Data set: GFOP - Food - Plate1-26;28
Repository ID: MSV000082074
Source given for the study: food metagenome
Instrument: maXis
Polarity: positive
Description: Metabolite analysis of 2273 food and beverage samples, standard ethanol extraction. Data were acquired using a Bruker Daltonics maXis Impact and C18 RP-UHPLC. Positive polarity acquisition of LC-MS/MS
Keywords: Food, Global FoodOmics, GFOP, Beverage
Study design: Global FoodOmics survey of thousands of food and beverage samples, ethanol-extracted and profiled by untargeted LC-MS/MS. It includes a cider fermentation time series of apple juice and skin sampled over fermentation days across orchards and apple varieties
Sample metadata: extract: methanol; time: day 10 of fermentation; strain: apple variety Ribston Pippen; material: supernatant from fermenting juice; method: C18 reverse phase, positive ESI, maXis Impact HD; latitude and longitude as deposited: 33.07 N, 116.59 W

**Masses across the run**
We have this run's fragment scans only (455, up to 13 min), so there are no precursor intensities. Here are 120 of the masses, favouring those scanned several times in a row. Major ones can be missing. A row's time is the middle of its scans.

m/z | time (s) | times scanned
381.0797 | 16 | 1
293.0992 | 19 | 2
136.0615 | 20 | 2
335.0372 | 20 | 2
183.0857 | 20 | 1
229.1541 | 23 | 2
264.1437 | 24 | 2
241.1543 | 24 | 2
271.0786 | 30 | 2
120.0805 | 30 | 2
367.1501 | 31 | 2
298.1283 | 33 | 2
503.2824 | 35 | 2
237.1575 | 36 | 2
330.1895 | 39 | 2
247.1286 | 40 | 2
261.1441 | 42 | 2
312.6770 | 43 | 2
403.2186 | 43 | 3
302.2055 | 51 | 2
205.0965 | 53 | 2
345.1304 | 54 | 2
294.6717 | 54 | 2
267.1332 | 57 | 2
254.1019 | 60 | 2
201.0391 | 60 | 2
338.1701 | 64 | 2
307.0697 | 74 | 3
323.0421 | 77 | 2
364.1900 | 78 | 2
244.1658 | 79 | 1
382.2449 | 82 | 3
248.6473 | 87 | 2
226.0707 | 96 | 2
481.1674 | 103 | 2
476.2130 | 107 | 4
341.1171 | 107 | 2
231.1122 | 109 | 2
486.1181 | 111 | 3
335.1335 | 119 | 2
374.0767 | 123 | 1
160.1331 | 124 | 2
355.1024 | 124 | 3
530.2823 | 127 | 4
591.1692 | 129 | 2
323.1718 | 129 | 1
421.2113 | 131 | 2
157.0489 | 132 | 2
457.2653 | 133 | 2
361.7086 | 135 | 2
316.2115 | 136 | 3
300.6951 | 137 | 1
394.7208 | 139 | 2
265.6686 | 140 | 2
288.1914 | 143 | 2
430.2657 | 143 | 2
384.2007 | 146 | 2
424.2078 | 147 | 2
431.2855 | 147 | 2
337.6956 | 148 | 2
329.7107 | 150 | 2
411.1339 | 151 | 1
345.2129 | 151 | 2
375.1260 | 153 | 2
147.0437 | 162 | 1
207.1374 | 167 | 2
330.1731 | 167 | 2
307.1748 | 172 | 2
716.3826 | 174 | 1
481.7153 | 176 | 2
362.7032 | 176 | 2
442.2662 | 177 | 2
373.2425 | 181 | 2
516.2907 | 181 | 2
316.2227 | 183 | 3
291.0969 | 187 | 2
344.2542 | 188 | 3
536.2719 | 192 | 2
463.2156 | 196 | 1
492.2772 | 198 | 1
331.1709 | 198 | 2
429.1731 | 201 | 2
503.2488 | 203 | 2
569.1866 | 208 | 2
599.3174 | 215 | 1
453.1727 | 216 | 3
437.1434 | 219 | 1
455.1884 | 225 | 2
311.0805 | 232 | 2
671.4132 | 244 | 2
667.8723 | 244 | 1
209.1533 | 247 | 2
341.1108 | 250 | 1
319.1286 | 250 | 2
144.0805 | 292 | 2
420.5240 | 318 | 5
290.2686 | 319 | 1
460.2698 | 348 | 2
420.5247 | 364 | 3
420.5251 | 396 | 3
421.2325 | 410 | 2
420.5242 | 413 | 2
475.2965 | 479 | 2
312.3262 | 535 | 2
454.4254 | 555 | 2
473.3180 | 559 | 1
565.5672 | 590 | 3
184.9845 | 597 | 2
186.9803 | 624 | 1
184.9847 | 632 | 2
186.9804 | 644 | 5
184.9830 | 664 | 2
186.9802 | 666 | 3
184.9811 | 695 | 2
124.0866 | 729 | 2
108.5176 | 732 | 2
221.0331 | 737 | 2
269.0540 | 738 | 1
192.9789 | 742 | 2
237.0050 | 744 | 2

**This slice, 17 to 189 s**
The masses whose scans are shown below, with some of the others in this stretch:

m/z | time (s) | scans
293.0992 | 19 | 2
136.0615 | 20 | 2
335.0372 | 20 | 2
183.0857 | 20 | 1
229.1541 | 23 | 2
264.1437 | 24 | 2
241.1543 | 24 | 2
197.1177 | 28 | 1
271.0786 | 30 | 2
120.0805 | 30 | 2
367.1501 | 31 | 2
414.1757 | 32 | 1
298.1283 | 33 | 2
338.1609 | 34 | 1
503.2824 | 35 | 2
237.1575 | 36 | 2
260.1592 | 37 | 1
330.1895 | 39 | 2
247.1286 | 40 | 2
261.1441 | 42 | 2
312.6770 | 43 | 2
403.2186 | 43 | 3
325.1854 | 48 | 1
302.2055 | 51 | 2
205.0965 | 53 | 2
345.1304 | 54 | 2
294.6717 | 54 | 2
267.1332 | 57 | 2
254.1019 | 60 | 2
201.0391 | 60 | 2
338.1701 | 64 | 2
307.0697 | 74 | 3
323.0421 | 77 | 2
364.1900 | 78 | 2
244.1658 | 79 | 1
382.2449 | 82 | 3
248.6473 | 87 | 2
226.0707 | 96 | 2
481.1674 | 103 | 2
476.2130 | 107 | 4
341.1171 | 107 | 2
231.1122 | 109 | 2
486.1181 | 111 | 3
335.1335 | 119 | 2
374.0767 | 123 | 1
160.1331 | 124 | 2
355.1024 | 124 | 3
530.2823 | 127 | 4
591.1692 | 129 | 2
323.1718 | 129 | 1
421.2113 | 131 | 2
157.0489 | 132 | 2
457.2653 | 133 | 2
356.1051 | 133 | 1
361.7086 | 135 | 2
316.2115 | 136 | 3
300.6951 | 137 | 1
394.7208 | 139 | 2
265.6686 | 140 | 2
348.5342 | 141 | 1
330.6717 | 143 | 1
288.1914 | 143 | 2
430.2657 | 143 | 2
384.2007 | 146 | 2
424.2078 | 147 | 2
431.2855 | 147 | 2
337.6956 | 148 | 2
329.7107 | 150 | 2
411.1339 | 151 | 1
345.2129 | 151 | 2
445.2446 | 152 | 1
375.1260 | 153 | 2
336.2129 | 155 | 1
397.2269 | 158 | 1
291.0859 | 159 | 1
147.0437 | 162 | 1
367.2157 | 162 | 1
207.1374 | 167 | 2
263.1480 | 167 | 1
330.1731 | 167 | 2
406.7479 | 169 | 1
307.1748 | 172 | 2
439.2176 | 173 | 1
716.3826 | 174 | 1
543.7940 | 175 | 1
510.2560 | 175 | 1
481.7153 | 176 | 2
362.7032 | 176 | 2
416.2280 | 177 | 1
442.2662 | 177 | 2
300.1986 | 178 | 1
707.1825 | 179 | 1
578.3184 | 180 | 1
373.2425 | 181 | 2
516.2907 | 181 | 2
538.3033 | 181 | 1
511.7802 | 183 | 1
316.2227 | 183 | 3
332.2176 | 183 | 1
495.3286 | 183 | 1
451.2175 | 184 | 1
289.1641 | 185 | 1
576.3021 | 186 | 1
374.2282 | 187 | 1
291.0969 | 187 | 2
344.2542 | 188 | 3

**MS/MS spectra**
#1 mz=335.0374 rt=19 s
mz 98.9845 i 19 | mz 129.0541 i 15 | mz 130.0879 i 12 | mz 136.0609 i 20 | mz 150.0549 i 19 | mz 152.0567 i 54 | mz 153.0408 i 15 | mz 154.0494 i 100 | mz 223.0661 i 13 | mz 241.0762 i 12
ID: No confident formula. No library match.

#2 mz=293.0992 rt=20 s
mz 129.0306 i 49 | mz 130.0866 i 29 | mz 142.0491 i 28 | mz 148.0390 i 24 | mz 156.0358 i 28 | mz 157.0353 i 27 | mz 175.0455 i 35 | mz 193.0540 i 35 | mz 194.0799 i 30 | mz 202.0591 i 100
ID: Ion formula probably C10H10N10Na+. Another ion of the same compound would help confirm this.

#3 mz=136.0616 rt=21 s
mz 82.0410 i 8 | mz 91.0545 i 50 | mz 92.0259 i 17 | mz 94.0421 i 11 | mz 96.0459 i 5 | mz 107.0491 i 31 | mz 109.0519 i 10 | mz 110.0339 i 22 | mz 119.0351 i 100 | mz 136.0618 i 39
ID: Ion formula probably C5H6N5+. The call may need more than this one scan.

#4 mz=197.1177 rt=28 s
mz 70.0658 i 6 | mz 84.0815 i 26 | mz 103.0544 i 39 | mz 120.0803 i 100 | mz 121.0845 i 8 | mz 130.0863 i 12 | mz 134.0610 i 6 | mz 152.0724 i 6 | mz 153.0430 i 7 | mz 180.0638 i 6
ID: Small ions: 130.0863 C6H12NO2+. No confident formula. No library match.

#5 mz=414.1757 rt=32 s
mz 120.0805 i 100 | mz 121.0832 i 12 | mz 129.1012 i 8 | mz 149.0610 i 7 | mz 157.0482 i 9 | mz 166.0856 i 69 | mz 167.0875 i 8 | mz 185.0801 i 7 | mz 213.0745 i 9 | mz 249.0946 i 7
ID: Ion formula probably C19H28NO9+. Confidence 0.53.
Annotated peaks: 213.0745: C10H13O5+; 185.0801: C9H13O4+; 166.0856: C9H12NO2+; 157.0482: C7H9O4+

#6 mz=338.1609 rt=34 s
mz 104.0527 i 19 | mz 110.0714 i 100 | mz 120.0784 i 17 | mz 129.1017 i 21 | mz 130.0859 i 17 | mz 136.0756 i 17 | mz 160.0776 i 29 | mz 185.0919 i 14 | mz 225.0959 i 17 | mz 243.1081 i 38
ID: Small ions: 136.0756 C8H10NO+, 130.0859 C6H12NO2+. No confident formula. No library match.

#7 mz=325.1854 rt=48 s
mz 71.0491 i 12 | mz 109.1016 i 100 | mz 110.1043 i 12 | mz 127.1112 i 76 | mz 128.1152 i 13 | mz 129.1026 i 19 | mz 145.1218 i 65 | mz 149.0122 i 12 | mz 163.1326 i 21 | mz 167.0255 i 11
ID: Losses from the precursor: C6H10O5 to 163.1326, C6H12O6 to 145.1218. Formula candidates: C14H29O8+ 0.57. Top candidate: [M+H]+ of C14H28O8. If C14H29O8+: fragments: 163.1326 C8H19O3+, 145.1218 C8H17O2+, 127.1112 C8H15O+, 109.1016 C8H13+, 71.0491 C4H7O+. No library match.

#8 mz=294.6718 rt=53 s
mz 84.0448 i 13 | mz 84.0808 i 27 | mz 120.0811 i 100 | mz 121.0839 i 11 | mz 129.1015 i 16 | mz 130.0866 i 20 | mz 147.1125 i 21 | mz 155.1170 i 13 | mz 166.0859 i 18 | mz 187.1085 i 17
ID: Small ions: 84.0808 C5H10N+, 84.0448 C4H6NO+. No confident formula. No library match.

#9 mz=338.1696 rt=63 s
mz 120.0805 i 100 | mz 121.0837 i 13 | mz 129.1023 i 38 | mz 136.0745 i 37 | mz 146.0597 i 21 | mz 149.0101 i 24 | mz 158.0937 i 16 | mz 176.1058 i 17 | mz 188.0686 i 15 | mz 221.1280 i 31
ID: [M+H]+ of C16H23N3O5; a weak lead is Thr-Phe-Ala, CC(NC(=O)C(Cc1ccccc1)NC(=O)C(N)C(C)O)C(=O)O or something close to it. Confidence 0.51.
Annotated peaks: 221.1280: C12H17N2O2+; 176.1058: C11H14NO+; 146.0597: C9H8NO+; 136.0745: C8H10NO+; 129.1023: C6H13N2O+

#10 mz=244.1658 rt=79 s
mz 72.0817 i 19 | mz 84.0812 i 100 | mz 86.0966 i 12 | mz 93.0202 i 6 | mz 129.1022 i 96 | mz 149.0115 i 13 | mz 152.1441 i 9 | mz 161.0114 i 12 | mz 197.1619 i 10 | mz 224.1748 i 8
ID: Ion formula probably C11H22N3O3+. Confidence 0.65.
Possible structures for C11H21N3O3 [M+H]+ (probability): 0.27 Lysylproline, NCCCCC(N)C(=O)N1CCCC1C(=O)O; 0.04 prolyllysine, NCCCCC(NC(=O)C1CCCN1)C(=O)O; 0.69 other
Annotated peaks: 129.1022: C6H13N2O+; 86.0966: C5H12N+; 84.0812: C5H10N+

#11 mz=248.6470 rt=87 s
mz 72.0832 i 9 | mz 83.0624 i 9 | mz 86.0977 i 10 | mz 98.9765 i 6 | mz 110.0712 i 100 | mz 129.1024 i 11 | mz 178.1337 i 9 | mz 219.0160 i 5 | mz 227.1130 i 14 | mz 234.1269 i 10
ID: No confident formula. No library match.

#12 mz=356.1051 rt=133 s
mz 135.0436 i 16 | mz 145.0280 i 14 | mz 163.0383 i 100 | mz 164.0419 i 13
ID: [M+H]+ of C16H18O9, probably Chlorogenic Acid, O=C(C=Cc1ccc(O)c(O)c1)OC1CC(O)(C(=O)O)CC(O)C1O. Confidence 0.77. Class: Cinnamic acids and derivatives. What was isolated is the M+1 isotope of that ion.

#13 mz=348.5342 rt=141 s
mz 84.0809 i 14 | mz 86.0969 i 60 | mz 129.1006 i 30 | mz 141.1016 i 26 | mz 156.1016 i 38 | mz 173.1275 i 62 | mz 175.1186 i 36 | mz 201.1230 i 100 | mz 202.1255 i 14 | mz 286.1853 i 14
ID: Small ions: 86.0969 C5H12N+, 84.0809 C5H10N+. No confident formula. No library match.

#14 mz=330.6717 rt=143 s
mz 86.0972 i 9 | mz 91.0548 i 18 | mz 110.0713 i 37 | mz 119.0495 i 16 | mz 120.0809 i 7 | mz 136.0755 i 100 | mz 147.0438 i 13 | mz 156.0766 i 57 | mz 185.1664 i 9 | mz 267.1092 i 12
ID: Small ions: 91.0548 C7H7+. No confident formula. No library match.

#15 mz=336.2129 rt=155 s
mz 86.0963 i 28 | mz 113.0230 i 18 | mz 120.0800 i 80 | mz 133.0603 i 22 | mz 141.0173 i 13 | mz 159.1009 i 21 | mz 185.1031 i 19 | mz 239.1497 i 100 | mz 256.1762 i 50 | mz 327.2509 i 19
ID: Small ions: 113.0230 C5H5O3+, 86.0963 C5H12N+. No confident formula. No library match.

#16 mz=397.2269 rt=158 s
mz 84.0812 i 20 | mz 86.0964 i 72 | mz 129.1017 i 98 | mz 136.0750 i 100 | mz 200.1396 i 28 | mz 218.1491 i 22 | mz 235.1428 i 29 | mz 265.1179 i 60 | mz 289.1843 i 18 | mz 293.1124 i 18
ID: Small ions: 86.0964 C5H12N+, 84.0812 C5H10N+. No confident formula. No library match.

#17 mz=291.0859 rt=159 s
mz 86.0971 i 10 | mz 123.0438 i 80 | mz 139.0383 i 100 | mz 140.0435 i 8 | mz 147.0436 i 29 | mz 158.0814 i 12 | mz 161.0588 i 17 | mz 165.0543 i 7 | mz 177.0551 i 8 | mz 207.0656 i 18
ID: Small ions: 158.0814 C7H12NO3+, 123.0438 C7H7O2+. No confident formula. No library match.

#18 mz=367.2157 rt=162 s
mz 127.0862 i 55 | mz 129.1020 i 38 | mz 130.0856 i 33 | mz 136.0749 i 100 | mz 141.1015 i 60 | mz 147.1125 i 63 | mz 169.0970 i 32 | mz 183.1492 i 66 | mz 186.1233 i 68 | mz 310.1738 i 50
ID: Small ions: 169.0970 C8H13N2O2+, 147.1125 C6H15N2O2+, 129.1020 C6H13N2O+. Formula candidates: C18H31N4O2S+ 0.14. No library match.

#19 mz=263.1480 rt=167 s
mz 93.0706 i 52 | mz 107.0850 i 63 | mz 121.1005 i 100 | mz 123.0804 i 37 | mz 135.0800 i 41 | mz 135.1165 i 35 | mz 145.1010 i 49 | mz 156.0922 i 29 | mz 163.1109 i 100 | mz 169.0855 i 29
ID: Small ions: 145.1010 C11H13+, 135.1165 C10H15+, 123.0804 C8H11O+. Formula candidates: C12H23O6+ 0.44. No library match.

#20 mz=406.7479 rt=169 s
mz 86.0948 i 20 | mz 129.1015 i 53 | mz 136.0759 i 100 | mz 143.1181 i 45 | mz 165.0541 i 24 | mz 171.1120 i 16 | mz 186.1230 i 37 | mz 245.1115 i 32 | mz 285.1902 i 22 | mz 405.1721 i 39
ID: Small ions: 143.1181 C7H15N2O+, 136.0759 C8H10NO+. No confident formula. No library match.

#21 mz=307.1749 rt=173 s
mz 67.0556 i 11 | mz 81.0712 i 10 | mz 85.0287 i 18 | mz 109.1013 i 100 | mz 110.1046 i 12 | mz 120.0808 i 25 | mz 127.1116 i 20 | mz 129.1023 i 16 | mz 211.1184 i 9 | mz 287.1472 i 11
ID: Losses from the precursor: C6H12O6 to 127.1116. Small ions: 129.1023 C6H13N2O+, 127.1116 C8H15O+, 109.1013 C8H13+, 85.0287 C4H5O2+. Formula candidates: C14H27O7+ 0.26. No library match.

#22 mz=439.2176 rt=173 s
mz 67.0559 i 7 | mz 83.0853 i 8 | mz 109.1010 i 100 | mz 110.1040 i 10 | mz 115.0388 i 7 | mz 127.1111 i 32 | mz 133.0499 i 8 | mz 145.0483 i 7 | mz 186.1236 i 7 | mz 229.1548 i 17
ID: C19H35O11+; most likely C19H34O11 as [M+H]+. No structure assigned. Confidence 0.72. Class: Fatty Acyls.
Annotated peaks: 145.0483: C6H9O4+; 133.0499: C5H9O4+; 127.1111: C8H15O+; 115.0388: C5H7O3+; 109.1010: C8H13+; 83.0853: C6H11+

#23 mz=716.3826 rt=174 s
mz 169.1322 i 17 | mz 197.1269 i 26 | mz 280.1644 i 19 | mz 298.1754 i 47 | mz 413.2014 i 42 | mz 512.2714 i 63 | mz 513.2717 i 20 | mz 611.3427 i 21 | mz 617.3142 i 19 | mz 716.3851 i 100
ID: No confident formula. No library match.

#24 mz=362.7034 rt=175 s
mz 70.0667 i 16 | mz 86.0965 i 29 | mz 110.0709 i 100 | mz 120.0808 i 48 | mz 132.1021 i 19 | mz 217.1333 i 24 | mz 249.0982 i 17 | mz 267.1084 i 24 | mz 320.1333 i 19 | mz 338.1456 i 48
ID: Small ions: 132.1021 C6H14NO2+, 110.0709 C5H8N3+, 86.0965 C5H12N+. No confident formula. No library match.

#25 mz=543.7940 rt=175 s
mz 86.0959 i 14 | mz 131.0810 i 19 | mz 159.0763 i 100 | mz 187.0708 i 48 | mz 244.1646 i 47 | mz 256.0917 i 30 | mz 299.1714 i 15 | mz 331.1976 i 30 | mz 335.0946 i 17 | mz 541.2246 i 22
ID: Small ions: 159.0763 C6H11N2O3+, 131.0810 C5H11N2O2+, 86.0959 C5H12N+. No confident formula. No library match.

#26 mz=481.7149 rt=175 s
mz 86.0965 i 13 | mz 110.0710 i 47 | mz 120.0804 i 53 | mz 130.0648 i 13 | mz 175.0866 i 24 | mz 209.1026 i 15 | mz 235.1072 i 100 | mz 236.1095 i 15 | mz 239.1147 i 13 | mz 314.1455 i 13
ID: Small ions: 130.0648 C9H8N+, 110.0710 C5H8N3+, 86.0965 C5H12N+. No confident formula. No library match.

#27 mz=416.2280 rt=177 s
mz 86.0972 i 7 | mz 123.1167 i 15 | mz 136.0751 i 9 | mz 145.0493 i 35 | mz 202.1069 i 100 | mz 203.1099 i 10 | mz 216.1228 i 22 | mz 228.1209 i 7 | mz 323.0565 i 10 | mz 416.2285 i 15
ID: C20H34NO8+; most likely C20H33NO8 as [M+H]+. No structure assigned. Confidence 0.90.
Possible structures for C20H33NO8 [M+H]+ (probability): 0.21 COC(=O)CCC(=O)OC1CC(C)(C)N(CCOC(=O)CCC(=O)O)C(C)(C)C1 (in silico); 0.79 other
Annotated peaks: 416.2285: C20H34NO8+ precursor; 216.1228: C10H18NO4+; 202.1069: C9H16NO4+; 145.0493: C6H9O4+; 136.0751: C8H10NO+; 123.1167: C9H15+; 86.0972: C5H12N+

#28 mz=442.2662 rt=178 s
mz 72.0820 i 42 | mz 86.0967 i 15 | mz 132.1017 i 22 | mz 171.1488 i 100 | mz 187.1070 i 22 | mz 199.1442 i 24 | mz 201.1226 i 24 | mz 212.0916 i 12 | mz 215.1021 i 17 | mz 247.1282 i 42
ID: C20H36N5O6+; most likely C20H35N5O6 as [M+H]+. No structure assigned. A better scan would help confirm this. Confidence 0.87.
Annotated peaks: 247.1282: C10H19N2O5+; 215.1021: C9H15N2O4+; 201.1226: C9H17N2O3+; 199.1442: C10H19N2O2+; 187.1070: C8H15N2O3+; 171.1488: C9H19N2O+; 132.1017: C6H14NO2+; 86.0967: C5H12N+

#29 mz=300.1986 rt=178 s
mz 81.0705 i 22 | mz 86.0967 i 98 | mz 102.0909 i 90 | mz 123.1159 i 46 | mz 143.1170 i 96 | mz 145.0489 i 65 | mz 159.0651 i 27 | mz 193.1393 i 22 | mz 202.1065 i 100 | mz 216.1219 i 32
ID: Reads as magnesium adduct ion (MgC12H31NO4Na+). Confidence 0.56.

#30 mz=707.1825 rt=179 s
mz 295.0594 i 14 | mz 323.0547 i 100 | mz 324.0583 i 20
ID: Ion formula probably C32H35O18+. Confidence 0.80.
Annotated peaks: 323.0547: C18H11O6+; 295.0594: C17H11O5+

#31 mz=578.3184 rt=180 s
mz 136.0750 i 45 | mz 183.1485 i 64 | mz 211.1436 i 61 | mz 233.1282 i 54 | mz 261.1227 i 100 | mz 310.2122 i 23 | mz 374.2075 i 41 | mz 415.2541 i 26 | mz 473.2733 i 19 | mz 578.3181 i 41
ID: C28H44N5O8+; most likely C28H43N5O8 as [M+H]+. No structure assigned. Confidence 0.86. Class: Polypeptides.
Annotated peaks: 578.3181: C28H44N5O8+ precursor; 473.2733: C25H37N4O5+; 415.2541: C19H35N4O6+; 374.2075: C20H28N3O4+; 310.2122: C16H28N3O3+; 261.1227: C14H17N2O3+; 233.1282: C13H17N2O2+; 211.1436: C11H19N2O2+; 183.1485: C10H19N2O+; 136.0750: C8H10NO+

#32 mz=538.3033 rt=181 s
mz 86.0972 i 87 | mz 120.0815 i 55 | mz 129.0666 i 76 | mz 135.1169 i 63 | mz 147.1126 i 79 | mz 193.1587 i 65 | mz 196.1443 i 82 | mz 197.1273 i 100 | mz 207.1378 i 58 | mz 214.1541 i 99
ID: Small ions: 147.1126 C6H15N2O2+, 135.1169 C10H15+. No confident formula. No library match.

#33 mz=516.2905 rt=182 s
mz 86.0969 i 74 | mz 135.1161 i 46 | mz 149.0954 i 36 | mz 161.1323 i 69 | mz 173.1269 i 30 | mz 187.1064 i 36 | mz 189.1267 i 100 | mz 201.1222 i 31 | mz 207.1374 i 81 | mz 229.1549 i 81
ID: Small ions: 161.1323 C12H17+, 135.1161 C10H15+, 86.0969 C5H12N+. No confident formula. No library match.

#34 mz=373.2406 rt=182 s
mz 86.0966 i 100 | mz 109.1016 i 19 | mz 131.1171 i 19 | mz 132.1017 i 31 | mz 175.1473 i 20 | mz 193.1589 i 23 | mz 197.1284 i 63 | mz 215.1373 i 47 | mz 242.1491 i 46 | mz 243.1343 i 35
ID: Small ions: 132.1017 C6H14NO2+, 109.1016 C8H13+, 86.0966 C5H12N+. No confident formula. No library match.

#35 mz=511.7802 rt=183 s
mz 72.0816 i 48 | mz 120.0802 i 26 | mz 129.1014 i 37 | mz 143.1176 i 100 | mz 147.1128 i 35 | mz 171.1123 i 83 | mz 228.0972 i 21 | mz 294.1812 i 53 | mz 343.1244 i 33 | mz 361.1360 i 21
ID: Small ions: 147.1128 C6H15N2O2+, 143.1176 C7H15N2O+. No confident formula. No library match.

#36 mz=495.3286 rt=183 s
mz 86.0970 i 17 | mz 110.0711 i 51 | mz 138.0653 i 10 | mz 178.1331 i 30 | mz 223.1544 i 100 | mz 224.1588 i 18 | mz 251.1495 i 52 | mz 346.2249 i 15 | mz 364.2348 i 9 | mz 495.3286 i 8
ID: C24H43N6O5+; most likely C24H42N6O5 as [M+H]+. No structure assigned. Confidence 0.82.
Annotated peaks: 495.3286: C24H43N6O5+ precursor; 346.2249: C20H30N2O3+•; 251.1495: C12H19N4O2+; 178.1331: C10H16N3+; 138.0653: C6H8N3O+; 110.0711: C5H8N3+; 86.0970: C5H12N+

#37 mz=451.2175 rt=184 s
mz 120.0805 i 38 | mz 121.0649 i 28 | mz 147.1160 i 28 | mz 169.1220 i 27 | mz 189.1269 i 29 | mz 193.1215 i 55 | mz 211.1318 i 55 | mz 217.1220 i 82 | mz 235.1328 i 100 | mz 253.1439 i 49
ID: Small ions: 169.1220 C10H17O2+, 147.1160 C11H15+, 121.0649 C8H9O+. Formula candidates: C21H31N4O7+ 0.18. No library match.

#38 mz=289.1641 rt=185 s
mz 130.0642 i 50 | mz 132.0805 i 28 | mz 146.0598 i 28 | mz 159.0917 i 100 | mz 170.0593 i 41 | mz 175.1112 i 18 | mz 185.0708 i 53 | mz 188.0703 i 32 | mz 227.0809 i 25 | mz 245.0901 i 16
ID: Ion formula probably C14H25O6+. Another ion of the same compound would help confirm this. Some main peaks are unassigned, so the spectrum may be mixed.

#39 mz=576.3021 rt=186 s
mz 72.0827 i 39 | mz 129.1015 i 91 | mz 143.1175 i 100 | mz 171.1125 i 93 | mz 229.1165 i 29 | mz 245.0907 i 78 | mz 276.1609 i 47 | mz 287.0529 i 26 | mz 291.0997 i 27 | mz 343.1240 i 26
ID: Small ions: 171.1125 C8H15N2O2+, 143.1175 C7H15N2O+. No confident formula. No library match.

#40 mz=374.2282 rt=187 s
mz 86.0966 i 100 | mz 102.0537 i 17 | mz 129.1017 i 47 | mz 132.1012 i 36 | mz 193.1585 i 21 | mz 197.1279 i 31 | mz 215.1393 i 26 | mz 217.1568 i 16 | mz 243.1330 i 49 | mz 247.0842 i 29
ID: C17H32N3O6+; most likely C17H31N3O6 as [M+H]+. No structure assigned. Confidence 0.72.
Possible structures for C17H31N3O6 [M+H]+ (probability): 0.15 Ile-Glu-Ile, CCC(C)C(N)C(=O)NC(CCC(=O)O)C(=O)NC(C(=O)O)C(C)CC; 0.12 Ile-Glu-Leu, CCC(C)C(N)C(=O)NC(CCC(=O)O)C(=O)NC(CC(C)C)C(=O)O; 0.07 Leu-Glu-Ile, CCC(C)C(NC(=O)C(CCC(=O)O)NC(=O)C(N)CC(C)C)C(=O)O; 0.06 Glu-Ile-Leu, CCC(C)C(NC(=O)C(N)CCC(=O)O)C(=O)NC(CC(C)C)C(=O)O; 0.06 Leu-Glu-Leu, CC(C)CC(N)C(=O)NC(CCC(=O)O)C(=O)NC(CC(C)C)C(=O)O; 0.54 other
Annotated peaks: 243.1330: C11H19N2O4+; 215.1393: C10H19N2O3+; 197.1279: C10H17N2O2+; 193.1585: C13H21O+; 132.1012: C6H14NO2+; 129.1017: C6H13N2O+; 102.0537: C4H8NO2+; 86.0966: C5H12N+

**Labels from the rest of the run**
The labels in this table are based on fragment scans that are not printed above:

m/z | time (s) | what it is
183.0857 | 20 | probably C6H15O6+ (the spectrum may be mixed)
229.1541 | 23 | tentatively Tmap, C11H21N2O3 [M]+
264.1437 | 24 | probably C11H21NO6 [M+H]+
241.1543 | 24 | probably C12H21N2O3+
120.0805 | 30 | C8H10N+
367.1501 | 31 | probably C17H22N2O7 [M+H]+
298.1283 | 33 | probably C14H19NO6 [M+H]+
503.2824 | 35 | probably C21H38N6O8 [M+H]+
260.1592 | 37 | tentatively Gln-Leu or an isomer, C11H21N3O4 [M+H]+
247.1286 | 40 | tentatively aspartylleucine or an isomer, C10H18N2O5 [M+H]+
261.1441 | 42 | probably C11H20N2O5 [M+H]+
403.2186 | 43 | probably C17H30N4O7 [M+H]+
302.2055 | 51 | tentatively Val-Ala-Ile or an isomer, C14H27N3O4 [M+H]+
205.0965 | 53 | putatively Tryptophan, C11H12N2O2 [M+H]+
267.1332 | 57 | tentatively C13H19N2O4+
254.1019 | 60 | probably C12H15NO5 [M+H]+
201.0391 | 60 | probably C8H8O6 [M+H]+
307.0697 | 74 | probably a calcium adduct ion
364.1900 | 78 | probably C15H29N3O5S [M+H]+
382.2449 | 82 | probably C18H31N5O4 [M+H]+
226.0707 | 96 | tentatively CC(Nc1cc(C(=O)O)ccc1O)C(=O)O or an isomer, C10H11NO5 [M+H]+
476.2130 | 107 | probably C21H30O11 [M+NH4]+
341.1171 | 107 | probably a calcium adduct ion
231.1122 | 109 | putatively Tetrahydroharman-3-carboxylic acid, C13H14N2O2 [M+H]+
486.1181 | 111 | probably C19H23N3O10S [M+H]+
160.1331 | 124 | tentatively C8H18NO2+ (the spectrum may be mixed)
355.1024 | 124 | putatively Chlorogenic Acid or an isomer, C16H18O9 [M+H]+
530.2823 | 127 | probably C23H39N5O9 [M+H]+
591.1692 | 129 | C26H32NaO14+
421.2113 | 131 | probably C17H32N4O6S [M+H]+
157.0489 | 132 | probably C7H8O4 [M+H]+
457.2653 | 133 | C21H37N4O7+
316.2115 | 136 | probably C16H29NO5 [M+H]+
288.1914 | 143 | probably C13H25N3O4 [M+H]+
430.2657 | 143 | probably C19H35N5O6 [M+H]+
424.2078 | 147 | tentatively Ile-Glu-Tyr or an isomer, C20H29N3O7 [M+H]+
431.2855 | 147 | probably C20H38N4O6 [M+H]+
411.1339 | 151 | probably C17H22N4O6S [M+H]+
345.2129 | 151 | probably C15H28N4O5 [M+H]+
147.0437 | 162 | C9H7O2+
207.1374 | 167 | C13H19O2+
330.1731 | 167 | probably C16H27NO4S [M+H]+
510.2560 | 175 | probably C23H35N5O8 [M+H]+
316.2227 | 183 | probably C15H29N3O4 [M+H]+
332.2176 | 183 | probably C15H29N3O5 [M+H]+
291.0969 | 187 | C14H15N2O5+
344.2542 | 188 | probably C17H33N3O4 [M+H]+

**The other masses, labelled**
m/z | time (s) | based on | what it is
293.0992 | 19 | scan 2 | tentatively C10H10N10Na+
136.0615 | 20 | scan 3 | tentatively C5H6N5+
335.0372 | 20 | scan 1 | unknown
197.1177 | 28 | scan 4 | unknown
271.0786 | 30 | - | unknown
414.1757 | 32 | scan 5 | tentatively C19H28NO9+
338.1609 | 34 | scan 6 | unknown
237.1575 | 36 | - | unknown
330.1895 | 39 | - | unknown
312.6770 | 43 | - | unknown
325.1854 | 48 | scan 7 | unknown
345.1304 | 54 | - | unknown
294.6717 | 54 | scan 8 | unknown
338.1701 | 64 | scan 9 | tentatively Thr-Phe-Ala or an isomer, C16H23N3O5 [M+H]+
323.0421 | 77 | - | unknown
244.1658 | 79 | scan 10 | tentatively C11H22N3O3+
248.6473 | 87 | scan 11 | unknown
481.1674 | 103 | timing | probably [M+Na]+ of the molecule that gives 476.2130 (C21H30O11)
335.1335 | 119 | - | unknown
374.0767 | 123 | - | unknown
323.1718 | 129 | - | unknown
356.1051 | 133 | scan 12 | perhaps an isotope peak of C16H19O9+
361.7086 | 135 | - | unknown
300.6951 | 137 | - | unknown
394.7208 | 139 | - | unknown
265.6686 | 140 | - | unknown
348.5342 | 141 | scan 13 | unknown
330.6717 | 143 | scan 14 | unknown
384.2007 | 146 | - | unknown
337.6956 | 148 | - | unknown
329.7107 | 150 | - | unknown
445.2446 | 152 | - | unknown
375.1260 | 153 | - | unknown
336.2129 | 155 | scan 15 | unknown
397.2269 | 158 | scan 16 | unknown
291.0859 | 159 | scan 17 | unknown
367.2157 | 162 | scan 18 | unknown
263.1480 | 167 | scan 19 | unknown
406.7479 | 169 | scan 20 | unknown
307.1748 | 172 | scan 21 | unknown
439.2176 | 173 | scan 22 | probably C19H34O11 [M+H]+
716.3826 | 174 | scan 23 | unknown
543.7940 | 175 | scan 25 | unknown
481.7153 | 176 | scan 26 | unknown
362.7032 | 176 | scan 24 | unknown
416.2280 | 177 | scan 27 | probably C20H33NO8 [M+H]+
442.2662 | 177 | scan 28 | probably C20H35N5O6 [M+H]+
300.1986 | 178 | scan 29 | probably a magnesium adduct ion
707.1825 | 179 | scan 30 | tentatively C32H35O18+
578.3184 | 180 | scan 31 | probably C28H43N5O8 [M+H]+
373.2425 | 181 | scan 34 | unknown
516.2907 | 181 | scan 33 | unknown
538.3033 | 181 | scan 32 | unknown
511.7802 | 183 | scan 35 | unknown
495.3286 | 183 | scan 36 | probably C24H42N6O5 [M+H]+
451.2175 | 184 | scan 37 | unknown
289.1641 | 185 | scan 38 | tentatively C14H25O6+ (the spectrum may be mixed)
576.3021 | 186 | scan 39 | unknown
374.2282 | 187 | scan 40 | probably C17H31N3O6 [M+H]+

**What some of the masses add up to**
- At 107 s, 2 masses probably come from one molecule, C21H30O11: 476.2130 [M+NH4]+ and 481.1674 [M+Na]+.